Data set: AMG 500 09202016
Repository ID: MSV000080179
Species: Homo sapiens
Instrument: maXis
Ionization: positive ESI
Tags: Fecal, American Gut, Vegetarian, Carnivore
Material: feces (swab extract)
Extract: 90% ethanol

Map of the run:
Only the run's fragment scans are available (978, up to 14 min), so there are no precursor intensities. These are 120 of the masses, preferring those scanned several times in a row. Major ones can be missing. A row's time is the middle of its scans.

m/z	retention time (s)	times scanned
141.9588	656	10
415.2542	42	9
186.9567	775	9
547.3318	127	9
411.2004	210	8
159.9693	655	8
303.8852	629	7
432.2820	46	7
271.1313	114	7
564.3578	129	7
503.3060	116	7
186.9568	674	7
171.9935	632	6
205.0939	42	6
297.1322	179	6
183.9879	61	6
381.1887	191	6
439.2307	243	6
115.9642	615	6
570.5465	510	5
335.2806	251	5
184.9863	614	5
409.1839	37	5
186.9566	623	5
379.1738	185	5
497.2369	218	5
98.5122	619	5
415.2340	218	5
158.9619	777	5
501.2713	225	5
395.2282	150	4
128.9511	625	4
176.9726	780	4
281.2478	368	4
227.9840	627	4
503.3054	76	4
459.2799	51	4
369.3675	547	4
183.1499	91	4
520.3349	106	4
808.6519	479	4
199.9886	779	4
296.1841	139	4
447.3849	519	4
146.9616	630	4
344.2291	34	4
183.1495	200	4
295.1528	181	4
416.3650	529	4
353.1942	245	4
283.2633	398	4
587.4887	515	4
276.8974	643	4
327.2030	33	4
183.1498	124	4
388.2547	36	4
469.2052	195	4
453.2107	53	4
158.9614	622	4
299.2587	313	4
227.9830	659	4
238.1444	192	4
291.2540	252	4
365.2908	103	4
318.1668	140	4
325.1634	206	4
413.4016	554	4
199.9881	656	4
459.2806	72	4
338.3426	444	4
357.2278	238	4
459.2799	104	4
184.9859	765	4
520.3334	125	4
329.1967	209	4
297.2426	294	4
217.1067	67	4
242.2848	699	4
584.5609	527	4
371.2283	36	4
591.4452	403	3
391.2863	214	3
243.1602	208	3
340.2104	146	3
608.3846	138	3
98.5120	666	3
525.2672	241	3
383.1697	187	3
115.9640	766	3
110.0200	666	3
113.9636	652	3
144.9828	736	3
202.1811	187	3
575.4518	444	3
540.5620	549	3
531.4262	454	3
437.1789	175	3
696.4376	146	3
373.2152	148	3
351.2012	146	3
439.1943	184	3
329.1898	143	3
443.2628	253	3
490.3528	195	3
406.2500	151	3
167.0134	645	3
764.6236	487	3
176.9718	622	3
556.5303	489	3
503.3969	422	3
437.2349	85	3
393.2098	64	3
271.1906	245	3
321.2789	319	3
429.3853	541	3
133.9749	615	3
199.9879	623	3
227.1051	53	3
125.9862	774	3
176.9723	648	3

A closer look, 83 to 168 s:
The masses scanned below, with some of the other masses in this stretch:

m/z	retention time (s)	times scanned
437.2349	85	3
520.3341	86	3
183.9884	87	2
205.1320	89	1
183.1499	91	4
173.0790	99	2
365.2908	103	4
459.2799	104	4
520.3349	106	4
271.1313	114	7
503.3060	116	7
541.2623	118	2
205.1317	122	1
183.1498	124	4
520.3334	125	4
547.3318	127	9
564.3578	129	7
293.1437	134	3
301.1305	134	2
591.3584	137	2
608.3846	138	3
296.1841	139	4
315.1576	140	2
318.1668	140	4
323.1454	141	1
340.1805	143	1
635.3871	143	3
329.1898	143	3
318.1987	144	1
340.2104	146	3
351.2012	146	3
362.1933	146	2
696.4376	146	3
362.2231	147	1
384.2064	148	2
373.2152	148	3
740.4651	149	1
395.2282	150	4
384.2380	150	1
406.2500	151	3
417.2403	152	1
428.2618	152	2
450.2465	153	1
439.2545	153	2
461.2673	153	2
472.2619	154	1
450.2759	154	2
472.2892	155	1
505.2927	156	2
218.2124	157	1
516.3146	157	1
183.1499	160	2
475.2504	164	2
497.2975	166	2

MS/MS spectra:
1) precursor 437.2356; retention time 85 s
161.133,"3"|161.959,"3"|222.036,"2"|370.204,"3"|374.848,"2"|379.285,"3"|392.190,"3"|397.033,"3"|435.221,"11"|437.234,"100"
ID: Ion formula probably C18H38NaO10+. This ion alone may not settle the call.

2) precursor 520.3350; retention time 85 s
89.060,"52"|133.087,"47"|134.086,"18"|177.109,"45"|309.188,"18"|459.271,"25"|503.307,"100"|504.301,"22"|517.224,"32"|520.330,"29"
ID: Ion formula probably C22H50NO12+. Some main peaks are unassigned, so the spectrum may be mixed.

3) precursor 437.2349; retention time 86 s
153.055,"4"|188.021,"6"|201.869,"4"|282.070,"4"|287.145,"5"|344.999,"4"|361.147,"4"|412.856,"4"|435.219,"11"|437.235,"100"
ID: Ion formula probably C18H38NaO10+. This ion alone may not settle the call.

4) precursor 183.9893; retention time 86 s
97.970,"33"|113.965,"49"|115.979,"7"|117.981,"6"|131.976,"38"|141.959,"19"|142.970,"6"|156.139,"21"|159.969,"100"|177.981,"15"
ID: Reads as inorganic or metal-containing ion.

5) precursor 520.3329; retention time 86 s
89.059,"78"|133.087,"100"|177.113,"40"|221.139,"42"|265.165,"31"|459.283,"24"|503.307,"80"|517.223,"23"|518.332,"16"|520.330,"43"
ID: Likely undecaethylene glycol, OCCOCCOCCOCCOCCOCCOCCOCCOCCOCCOCCO (C22H46O12, [M+NH4]+). Likely class: Organooxygen compounds.
Structure candidates for C22H46O12 [M+NH4]+, most likely first: 85% undecaethylene glycol, OCCOCCOCCOCCOCCOCCOCCOCCOCCOCCOCCO | 15% something else
Fragment ions: m/z 89.059 C4H9O2+ (*CCOCCO) | m/z 133.087 C6H13O3+ (*CCOCCOCCO) | m/z 221.139 C10H21O5+ (*CCOCCOCCOCCOCCO) | m/z 265.165 C12H25O6+ (*CCOCCOCCOCCOCCOCCO) | m/z 503.307 C22H47O12+ (loss of NH3) | m/z 520.330 precursor

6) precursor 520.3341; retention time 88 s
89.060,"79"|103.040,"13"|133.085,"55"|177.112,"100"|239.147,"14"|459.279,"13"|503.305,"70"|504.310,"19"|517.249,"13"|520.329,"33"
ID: Likely undecaethylene glycol, OCCOCCOCCOCCOCCOCCOCCOCCOCCOCCOCCO (C22H46O12, [M+NH4]+). Likely class: Organooxygen compounds.
Structure candidates for C22H46O12 [M+NH4]+, most likely first: 85% undecaethylene glycol, OCCOCCOCCOCCOCCOCCOCCOCCOCCOCCOCCO | 15% something else
Fragment ions: m/z 89.060 C4H9O2+ (*CCOCCO) | m/z 133.085 C6H13O3+ (*CCOCCOCCO) | m/z 177.112 C8H17O4+ (*CCOCCOCCOCCO) | m/z 239.147 C10H23O6+ (*OCCOCCOCCOCCOCCO) | m/z 459.279 C20H43O11+ (*OCCOCCOCCOCCOCCOCCOCCOCCOCCOCCO) | m/z 503.305 C22H47O12+ (loss of NH3) | m/z 520.329 precursor

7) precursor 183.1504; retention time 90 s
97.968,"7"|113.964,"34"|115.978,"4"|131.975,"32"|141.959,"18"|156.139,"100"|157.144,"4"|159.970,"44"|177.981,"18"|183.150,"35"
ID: Ion C10H19N2O+, likely [M+H]+ of C10H18N2O; structure open. Some main peaks are unassigned, so the spectrum may be mixed.

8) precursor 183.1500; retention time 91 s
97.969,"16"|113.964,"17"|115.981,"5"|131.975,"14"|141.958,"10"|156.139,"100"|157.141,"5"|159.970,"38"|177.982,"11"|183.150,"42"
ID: Ion C10H19N2O+, likely [M+H]+ of C10H18N2O; structure open.

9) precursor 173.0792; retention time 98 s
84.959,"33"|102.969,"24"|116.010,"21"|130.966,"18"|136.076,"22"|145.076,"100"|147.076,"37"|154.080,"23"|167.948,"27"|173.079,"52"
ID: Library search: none. Formula: undetermined.

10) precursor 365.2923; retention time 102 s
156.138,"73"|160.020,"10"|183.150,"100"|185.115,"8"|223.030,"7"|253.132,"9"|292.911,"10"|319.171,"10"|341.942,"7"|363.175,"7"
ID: Ion formula C20H37N4O2+; adduct and structure open. This scan alone may not settle the call.

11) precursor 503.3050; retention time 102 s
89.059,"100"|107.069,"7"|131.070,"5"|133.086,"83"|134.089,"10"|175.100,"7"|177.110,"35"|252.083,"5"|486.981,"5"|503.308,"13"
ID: Likely undecaethylene glycol, OCCOCCOCCOCCOCCOCCOCCOCCOCCOCCOCCO (C22H46O12, [M+H]+). Likely class: Organooxygen compounds. This scan alone may not settle the call.
Structure candidates for C22H46O12 [M+H]+, most likely first: 77% undecaethylene glycol, OCCOCCOCCOCCOCCOCCOCCOCCOCCOCCOCCO | 23% something else
Fragment ions: m/z 89.059 C4H9O2+ (*CCOCCO) | m/z 131.070 C6H11O3+ | m/z 133.086 C6H13O3+ (*CCOCCOCCO) | m/z 503.308 precursor

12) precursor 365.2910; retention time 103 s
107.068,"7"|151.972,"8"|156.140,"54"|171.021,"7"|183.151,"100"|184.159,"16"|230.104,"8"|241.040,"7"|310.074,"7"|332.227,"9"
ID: Ion formula probably C20H37N4O2+. This ion alone may not settle the call.

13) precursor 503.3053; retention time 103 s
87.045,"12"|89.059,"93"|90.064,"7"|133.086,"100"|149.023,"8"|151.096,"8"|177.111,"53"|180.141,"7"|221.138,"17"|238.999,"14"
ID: Likely undecaethylene glycol, OCCOCCOCCOCCOCCOCCOCCOCCOCCOCCOCCO (C22H46O12, [M+H]+). This scan alone may not settle the call.
Structure candidates for C22H46O12 [M+H]+, most likely first: 75% undecaethylene glycol, OCCOCCOCCOCCOCCOCCOCCOCCOCCOCCOCCO | 25% something else
Fragment ions: m/z 87.045 C4H7O2+ | m/z 89.059 C4H9O2+ (*CCOCCO) | m/z 133.086 C6H13O3+ (*CCOCCOCCO) | m/z 149.023 C8H5O3+ | m/z 151.096 C6H15O4+ (*OCCOCCOCCO) | m/z 221.138 C10H21O5+ (*CCOCCOCCOCCOCCO)

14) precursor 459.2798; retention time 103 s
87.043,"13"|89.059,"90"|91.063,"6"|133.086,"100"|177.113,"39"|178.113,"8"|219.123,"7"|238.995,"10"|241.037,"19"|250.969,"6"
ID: Likely decaethylene glycol, OCCOCCOCCOCCOCCOCCOCCOCCOCCOCCO (C20H42O11, [M+H]+). This scan alone may not settle the call.
Structure candidates for C20H42O11 [M+H]+, most likely first: 76% decaethylene glycol, OCCOCCOCCOCCOCCOCCOCCOCCOCCOCCO | 24% something else
Fragment ions: m/z 89.059 C4H9O2+ (*CCOCCO) | m/z 133.086 C6H13O3+ (*CCOCCOCCO) | m/z 219.123 C10H19O5+

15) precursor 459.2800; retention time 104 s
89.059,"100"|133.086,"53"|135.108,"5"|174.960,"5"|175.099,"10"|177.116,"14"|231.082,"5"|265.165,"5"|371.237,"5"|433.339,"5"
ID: Likely decaethylene glycol, OCCOCCOCCOCCOCCOCCOCCOCCOCCOCCO (C20H42O11, [M+H]+). Likely class: Organooxygen compounds.
Structure candidates for C20H42O11 [M+H]+, most likely first: 82% decaethylene glycol, OCCOCCOCCOCCOCCOCCOCCOCCOCCOCCO | 18% something else
Fragment ions: m/z 89.059 C4H9O2+ (*CCOCCO) | m/z 133.086 C6H13O3+ (*CCOCCOCCO) | m/z 265.165 C12H25O6+ (*CCOCCOCCOCCOCCOCCO)

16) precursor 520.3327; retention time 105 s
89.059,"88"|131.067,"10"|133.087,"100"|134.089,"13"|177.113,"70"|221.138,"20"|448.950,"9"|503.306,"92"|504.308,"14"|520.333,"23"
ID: Ion formula C22H50NO12+; adduct and structure open. This scan alone may not settle the call.
Fragment ions: m/z 89.059 C4H9O2+ | m/z 221.138 C10H21O5+ | m/z 503.306 C22H47O12+ (loss of NH3) | m/z 520.333 precursor

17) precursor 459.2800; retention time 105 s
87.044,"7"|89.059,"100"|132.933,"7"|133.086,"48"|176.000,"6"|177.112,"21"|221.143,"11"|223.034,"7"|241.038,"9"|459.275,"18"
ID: Likely decaethylene glycol, OCCOCCOCCOCCOCCOCCOCCOCCOCCOCCO (C20H42O11, [M+H]+). Likely class: Organooxygen compounds. This scan alone may not settle the call.
Structure candidates for C20H42O11 [M+H]+, most likely first: 79% decaethylene glycol, OCCOCCOCCOCCOCCOCCOCCOCCOCCOCCO | 21% something else
Fragment ions: m/z 87.044 C4H7O2+ | m/z 89.059 C4H9O2+ (*CCOCCO) | m/z 133.086 C6H13O3+ (*CCOCCOCCO) | m/z 177.112 C8H17O4+ (*CCOCCOCCOCCO) | m/z 459.275 precursor

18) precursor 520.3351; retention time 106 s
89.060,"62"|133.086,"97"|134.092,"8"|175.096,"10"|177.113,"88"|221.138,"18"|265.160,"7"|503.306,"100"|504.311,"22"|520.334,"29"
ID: Likely undecaethylene glycol, OCCOCCOCCOCCOCCOCCOCCOCCOCCOCCOCCO (C22H46O12, [M+NH4]+). Likely class: Organooxygen compounds.
Structure candidates for C22H46O12 [M+NH4]+, most likely first: 84% undecaethylene glycol, OCCOCCOCCOCCOCCOCCOCCOCCOCCOCCOCCO | 16% something else
Fragment ions: m/z 89.060 C4H9O2+ (*CCOCCO) | m/z 133.086 C6H13O3+ (*CCOCCOCCO) | m/z 175.096 C8H15O4+ | m/z 221.138 C10H21O5+ (*CCOCCOCCOCCOCCO) | m/z 265.160 C19H21O+ | m/z 503.306 C22H47O12+ (loss of NH3) | m/z 520.334 precursor

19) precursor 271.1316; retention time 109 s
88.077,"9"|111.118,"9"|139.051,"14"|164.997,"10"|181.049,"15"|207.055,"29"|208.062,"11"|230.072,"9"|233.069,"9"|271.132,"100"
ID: Ion formula probably C15H20NaO3+. This scan alone may not settle the call.

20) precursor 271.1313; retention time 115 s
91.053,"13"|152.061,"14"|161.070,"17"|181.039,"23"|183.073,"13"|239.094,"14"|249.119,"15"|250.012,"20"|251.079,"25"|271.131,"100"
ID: Ion formula probably C15H20NaO3+. This scan alone may not settle the call. Some main peaks are unassigned, so the spectrum may be mixed.

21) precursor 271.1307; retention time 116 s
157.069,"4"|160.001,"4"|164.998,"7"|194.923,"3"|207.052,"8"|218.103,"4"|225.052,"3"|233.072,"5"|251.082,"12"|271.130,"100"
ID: Ion formula probably C15H20NaO3+. This scan alone may not settle the call.

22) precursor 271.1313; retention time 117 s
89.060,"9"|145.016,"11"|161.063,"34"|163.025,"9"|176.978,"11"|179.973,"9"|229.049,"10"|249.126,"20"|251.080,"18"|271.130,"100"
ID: Ion formula probably C15H20NaO3+. This scan alone may not settle the call. Some main peaks are unassigned, so the spectrum may be mixed.

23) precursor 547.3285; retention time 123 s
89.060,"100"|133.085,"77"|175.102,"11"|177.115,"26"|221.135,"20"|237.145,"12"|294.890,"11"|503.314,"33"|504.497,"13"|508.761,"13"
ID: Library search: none. Formula: undetermined. By mass alone: 89.060 C4H9O2+.

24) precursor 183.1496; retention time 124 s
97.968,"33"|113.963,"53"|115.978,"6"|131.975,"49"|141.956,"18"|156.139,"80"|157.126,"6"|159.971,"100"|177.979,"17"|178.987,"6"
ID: Ion C10H19N2O+, likely [M+H]+ of C10H18N2O; structure open. Some main peaks are unassigned, so the spectrum may be mixed.

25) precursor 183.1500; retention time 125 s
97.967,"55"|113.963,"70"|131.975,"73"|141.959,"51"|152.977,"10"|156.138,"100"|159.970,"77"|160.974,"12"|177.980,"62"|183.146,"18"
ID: Ion C10H19N2O+, likely [M+H]+ of C10H18N2O; structure open. Some main peaks are unassigned, so the spectrum may be mixed.

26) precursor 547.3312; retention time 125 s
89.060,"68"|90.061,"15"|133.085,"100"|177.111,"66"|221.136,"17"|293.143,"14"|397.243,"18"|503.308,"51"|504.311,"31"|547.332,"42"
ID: Likely dodecaethylene glycol, OCCOCCOCCOCCOCCOCCOCCOCCOCCOCCOCCOCCO (C24H50O13, [M+H]+).
Structure candidates for C24H50O13 [M+H]+, most likely first: 82% dodecaethylene glycol, OCCOCCOCCOCCOCCOCCOCCOCCOCCOCCOCCOCCO | 18% something else
Fragment ions: m/z 89.060 C4H9O2+ (*CCOCCO) | m/z 133.085 C6H13O3+ (*CCOCCOCCO) | m/z 177.111 C8H17O4+ (*CCOCCOCCOCCO) | m/z 397.243 C18H37O9+ (*CCOCCOCCOCCOCCOCCOCCOCCOCCO) | m/z 503.308 C22H47O12+ (loss of C2H4O) | m/z 547.332 precursor

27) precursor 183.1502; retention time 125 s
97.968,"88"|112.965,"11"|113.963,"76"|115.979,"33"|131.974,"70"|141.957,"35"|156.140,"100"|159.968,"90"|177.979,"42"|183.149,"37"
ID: Ion formula C10H19N2O+; adduct and structure open. This scan alone may not settle the call. Some main peaks are unassigned, so the spectrum may be mixed.

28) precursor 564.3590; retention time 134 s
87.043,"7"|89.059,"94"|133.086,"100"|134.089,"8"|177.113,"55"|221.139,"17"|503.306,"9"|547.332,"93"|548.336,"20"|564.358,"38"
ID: Elutes with scan 26, and the two masses fit one molecule, C24H50O13, as [M+H]+ there and [M+NH4]+ here. Level 3: C24H50O13 | [M+NH4]+ | dodecaethylene glycol or isomer | OCCOCCOCCOCCOCCOCCOCCOCCOCCOCCOCCOCCO.
Fragment ions: m/z 89.059 C4H9O2+ | m/z 133.086 C6H13O3+ | m/z 177.113 C8H17O4+ | m/z 221.139 C10H21O5+ | m/z 503.306 C22H47O12+ (loss of C2H7NO) | m/z 547.332 C24H51O13+ (loss of NH3) | m/z 564.358 precursor

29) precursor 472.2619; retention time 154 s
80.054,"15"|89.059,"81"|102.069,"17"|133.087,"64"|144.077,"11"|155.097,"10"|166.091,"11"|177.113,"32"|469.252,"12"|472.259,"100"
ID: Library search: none. Formula: undetermined. By mass alone: 89.059 C4H9O2+.

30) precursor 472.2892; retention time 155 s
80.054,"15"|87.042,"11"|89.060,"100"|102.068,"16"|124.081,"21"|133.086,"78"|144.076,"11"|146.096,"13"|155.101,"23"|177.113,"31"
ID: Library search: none. Formula: undetermined. By mass alone: 146.096 C10H12N+, 144.076 C5H10N3O2+, 133.086 C6H13O3+, 89.060 C4H9O2+.

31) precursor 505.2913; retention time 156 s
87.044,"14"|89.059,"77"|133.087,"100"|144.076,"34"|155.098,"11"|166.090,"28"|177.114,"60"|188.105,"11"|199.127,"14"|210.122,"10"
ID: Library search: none. Formula: undetermined. By mass alone: 144.076 C5H10N3O2+, 89.059 C4H9O2+, 87.044 C4H7O2+.

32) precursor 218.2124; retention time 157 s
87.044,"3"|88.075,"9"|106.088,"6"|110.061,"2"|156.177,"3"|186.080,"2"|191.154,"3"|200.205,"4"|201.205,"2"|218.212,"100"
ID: Ion C12H28NO2+, likely [M+H]+ of C12H27NO2; structure open.

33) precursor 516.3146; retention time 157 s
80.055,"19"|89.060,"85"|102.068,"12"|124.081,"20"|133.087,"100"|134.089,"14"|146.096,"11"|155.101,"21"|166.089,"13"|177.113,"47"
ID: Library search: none. Formula: undetermined. By mass alone: 146.096 C10H12N+, 133.087 C6H13O3+, 89.060 C4H9O2+.

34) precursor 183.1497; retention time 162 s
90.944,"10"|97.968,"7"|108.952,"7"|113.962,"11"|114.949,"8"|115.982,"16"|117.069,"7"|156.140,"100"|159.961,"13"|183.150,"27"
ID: Ion formula C10H19N2O+; adduct and structure open. This scan alone may not settle the call. Some main peaks are unassigned, so the spectrum may be mixed.

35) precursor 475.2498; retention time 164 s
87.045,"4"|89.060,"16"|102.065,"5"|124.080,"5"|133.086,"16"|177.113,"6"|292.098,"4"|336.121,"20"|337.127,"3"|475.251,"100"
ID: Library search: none. Formula: undetermined. By mass alone: 102.065 C3H8N3O+, 89.060 C4H9O2+.

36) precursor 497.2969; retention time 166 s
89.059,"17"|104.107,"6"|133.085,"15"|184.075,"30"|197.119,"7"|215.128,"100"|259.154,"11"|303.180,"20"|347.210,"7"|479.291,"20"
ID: Ion C23H45O11+, likely [M+H]+ of C23H44O11; structure open. This scan alone may not settle the call.
Structure candidates for C23H44O11 [M+H]+, most likely first: 6% O=C(CCCCCCCC(=O)OCCOCCOCCOCCO)OCCOCCOCCO (in silico) | 4% O=C(O)CCCCCCCC(=O)OCCOCCOCCOCCOCCOCCOCCO (in silico) | 90% something else
Fragment ions: m/z 89.059 C4H9O2+ | m/z 133.085 C6H13O3+ | m/z 215.128 C11H19O4+ | m/z 259.154 C13H23O5+ | m/z 303.180 C15H27O6+

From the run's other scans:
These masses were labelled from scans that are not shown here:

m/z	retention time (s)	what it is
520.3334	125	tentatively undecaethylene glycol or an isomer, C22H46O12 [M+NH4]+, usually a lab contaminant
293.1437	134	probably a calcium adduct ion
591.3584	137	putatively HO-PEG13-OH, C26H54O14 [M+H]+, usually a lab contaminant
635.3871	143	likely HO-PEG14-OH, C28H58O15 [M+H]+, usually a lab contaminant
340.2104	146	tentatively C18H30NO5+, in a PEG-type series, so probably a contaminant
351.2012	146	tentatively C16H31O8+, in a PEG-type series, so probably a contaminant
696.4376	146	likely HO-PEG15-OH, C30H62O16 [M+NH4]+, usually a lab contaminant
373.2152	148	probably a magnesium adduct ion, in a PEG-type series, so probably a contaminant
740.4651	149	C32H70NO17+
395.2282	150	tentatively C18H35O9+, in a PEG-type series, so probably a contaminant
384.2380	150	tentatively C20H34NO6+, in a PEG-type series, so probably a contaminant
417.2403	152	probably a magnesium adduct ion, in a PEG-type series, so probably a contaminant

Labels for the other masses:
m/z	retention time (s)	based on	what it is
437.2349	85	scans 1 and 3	tentatively C18H38NaO10+
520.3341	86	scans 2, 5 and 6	likely undecaethylene glycol, C22H46O12 [M+NH4]+, usually a lab contaminant
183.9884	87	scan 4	probably an inorganic or metal-containing ion
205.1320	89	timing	probably [M+Na]+ of the molecule that gives 183.1499 (C10H18N2O)
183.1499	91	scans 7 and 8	probably C10H18N2O [M+H]+ (the spectrum may be mixed)
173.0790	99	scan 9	no label
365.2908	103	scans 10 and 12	probably C20H37N4O2+
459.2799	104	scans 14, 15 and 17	likely decaethylene glycol, C20H42O11 [M+H]+, usually a lab contaminant
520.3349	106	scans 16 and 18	likely undecaethylene glycol, C22H46O12 [M+NH4]+, usually a lab contaminant
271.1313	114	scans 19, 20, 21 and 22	tentatively C15H20NaO3+
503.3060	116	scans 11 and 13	likely undecaethylene glycol, C22H46O12 [M+H]+, usually a lab contaminant
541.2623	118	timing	probably [M+K]+ of the molecule that gives 503.3060 (likely undecaethylene glycol), usually a lab contaminant
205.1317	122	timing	probably [M+Na]+ of the molecule that gives 183.1498 (C10H18N2O)
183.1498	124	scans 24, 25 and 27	probably C10H18N2O [M+H]+ (the spectrum may be mixed)
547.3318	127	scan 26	likely dodecaethylene glycol, C24H50O13 [M+H]+, usually a lab contaminant
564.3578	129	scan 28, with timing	probably [M+NH4]+ of the molecule that gives 547.3318 (likely dodecaethylene glycol), usually a lab contaminant
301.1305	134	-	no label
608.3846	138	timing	probably [M+NH4]+ of the molecule that gives 591.3584 (putatively HO-PEG13-OH), usually a lab contaminant
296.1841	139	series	likely an ethoxylated polymer, one of a series 44.026 Da apart in neutral mass
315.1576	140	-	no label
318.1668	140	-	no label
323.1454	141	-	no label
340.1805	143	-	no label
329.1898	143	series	likely an ethoxylated polymer, one of a series 44.026 Da apart in neutral mass
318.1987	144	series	likely an ethoxylated polymer, one of a series 44.026 Da apart in neutral mass
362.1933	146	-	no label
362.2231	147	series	likely an ethoxylated polymer, one of a series 44.026 Da apart in neutral mass
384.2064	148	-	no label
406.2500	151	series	likely an ethoxylated polymer, one of a series 44.026 Da apart in neutral mass
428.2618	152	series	likely an ethoxylated polymer, one of a series 44.026 Da apart in neutral mass
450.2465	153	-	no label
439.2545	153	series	likely an ethoxylated polymer, one of a series 44.026 Da apart in neutral mass
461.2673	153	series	likely an ethoxylated polymer, one of a series 44.026 Da apart in neutral mass
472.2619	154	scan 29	no label
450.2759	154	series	likely an ethoxylated polymer, one of a series 44.026 Da apart in neutral mass
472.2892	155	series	likely an ethoxylated polymer, one of a series 44.026 Da apart in neutral mass
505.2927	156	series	likely an ethoxylated polymer, one of a series 44.026 Da apart in neutral mass
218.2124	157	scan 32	probably C12H27NO2 [M+H]+
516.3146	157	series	likely an ethoxylated polymer, one of a series 44.026 Da apart in neutral mass
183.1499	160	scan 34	probably C10H19N2O+ (the spectrum may be mixed)
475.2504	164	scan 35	no label
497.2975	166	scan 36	probably C23H44O11 [M+H]+

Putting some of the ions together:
- At 91 s, 2 masses probably come from one molecule, C10H18N2O: 183.1499 [M+H]+ and 205.1320 [M+Na]+.
- At 116 s, 2 masses probably come from one molecule, likely undecaethylene glycol (C22H46O12), usually a lab contaminant: 503.3060 [M+H]+ and 541.2623 [M+K]+.
- At 124 s, 2 masses probably come from one molecule, C10H18N2O: 183.1498 [M+H]+ and 205.1317 [M+Na]+.
- At 127 s, 2 masses probably come from one molecule, likely dodecaethylene glycol (C24H50O13), usually a lab contaminant: 547.3318 [M+H]+ and 564.3578 [M+NH4]+.
- At 137 s, 2 masses probably come from one molecule, putatively HO-PEG13-OH (C26H54O14), usually a lab contaminant: 591.3584 [M+H]+ and 608.3846 [M+NH4]+.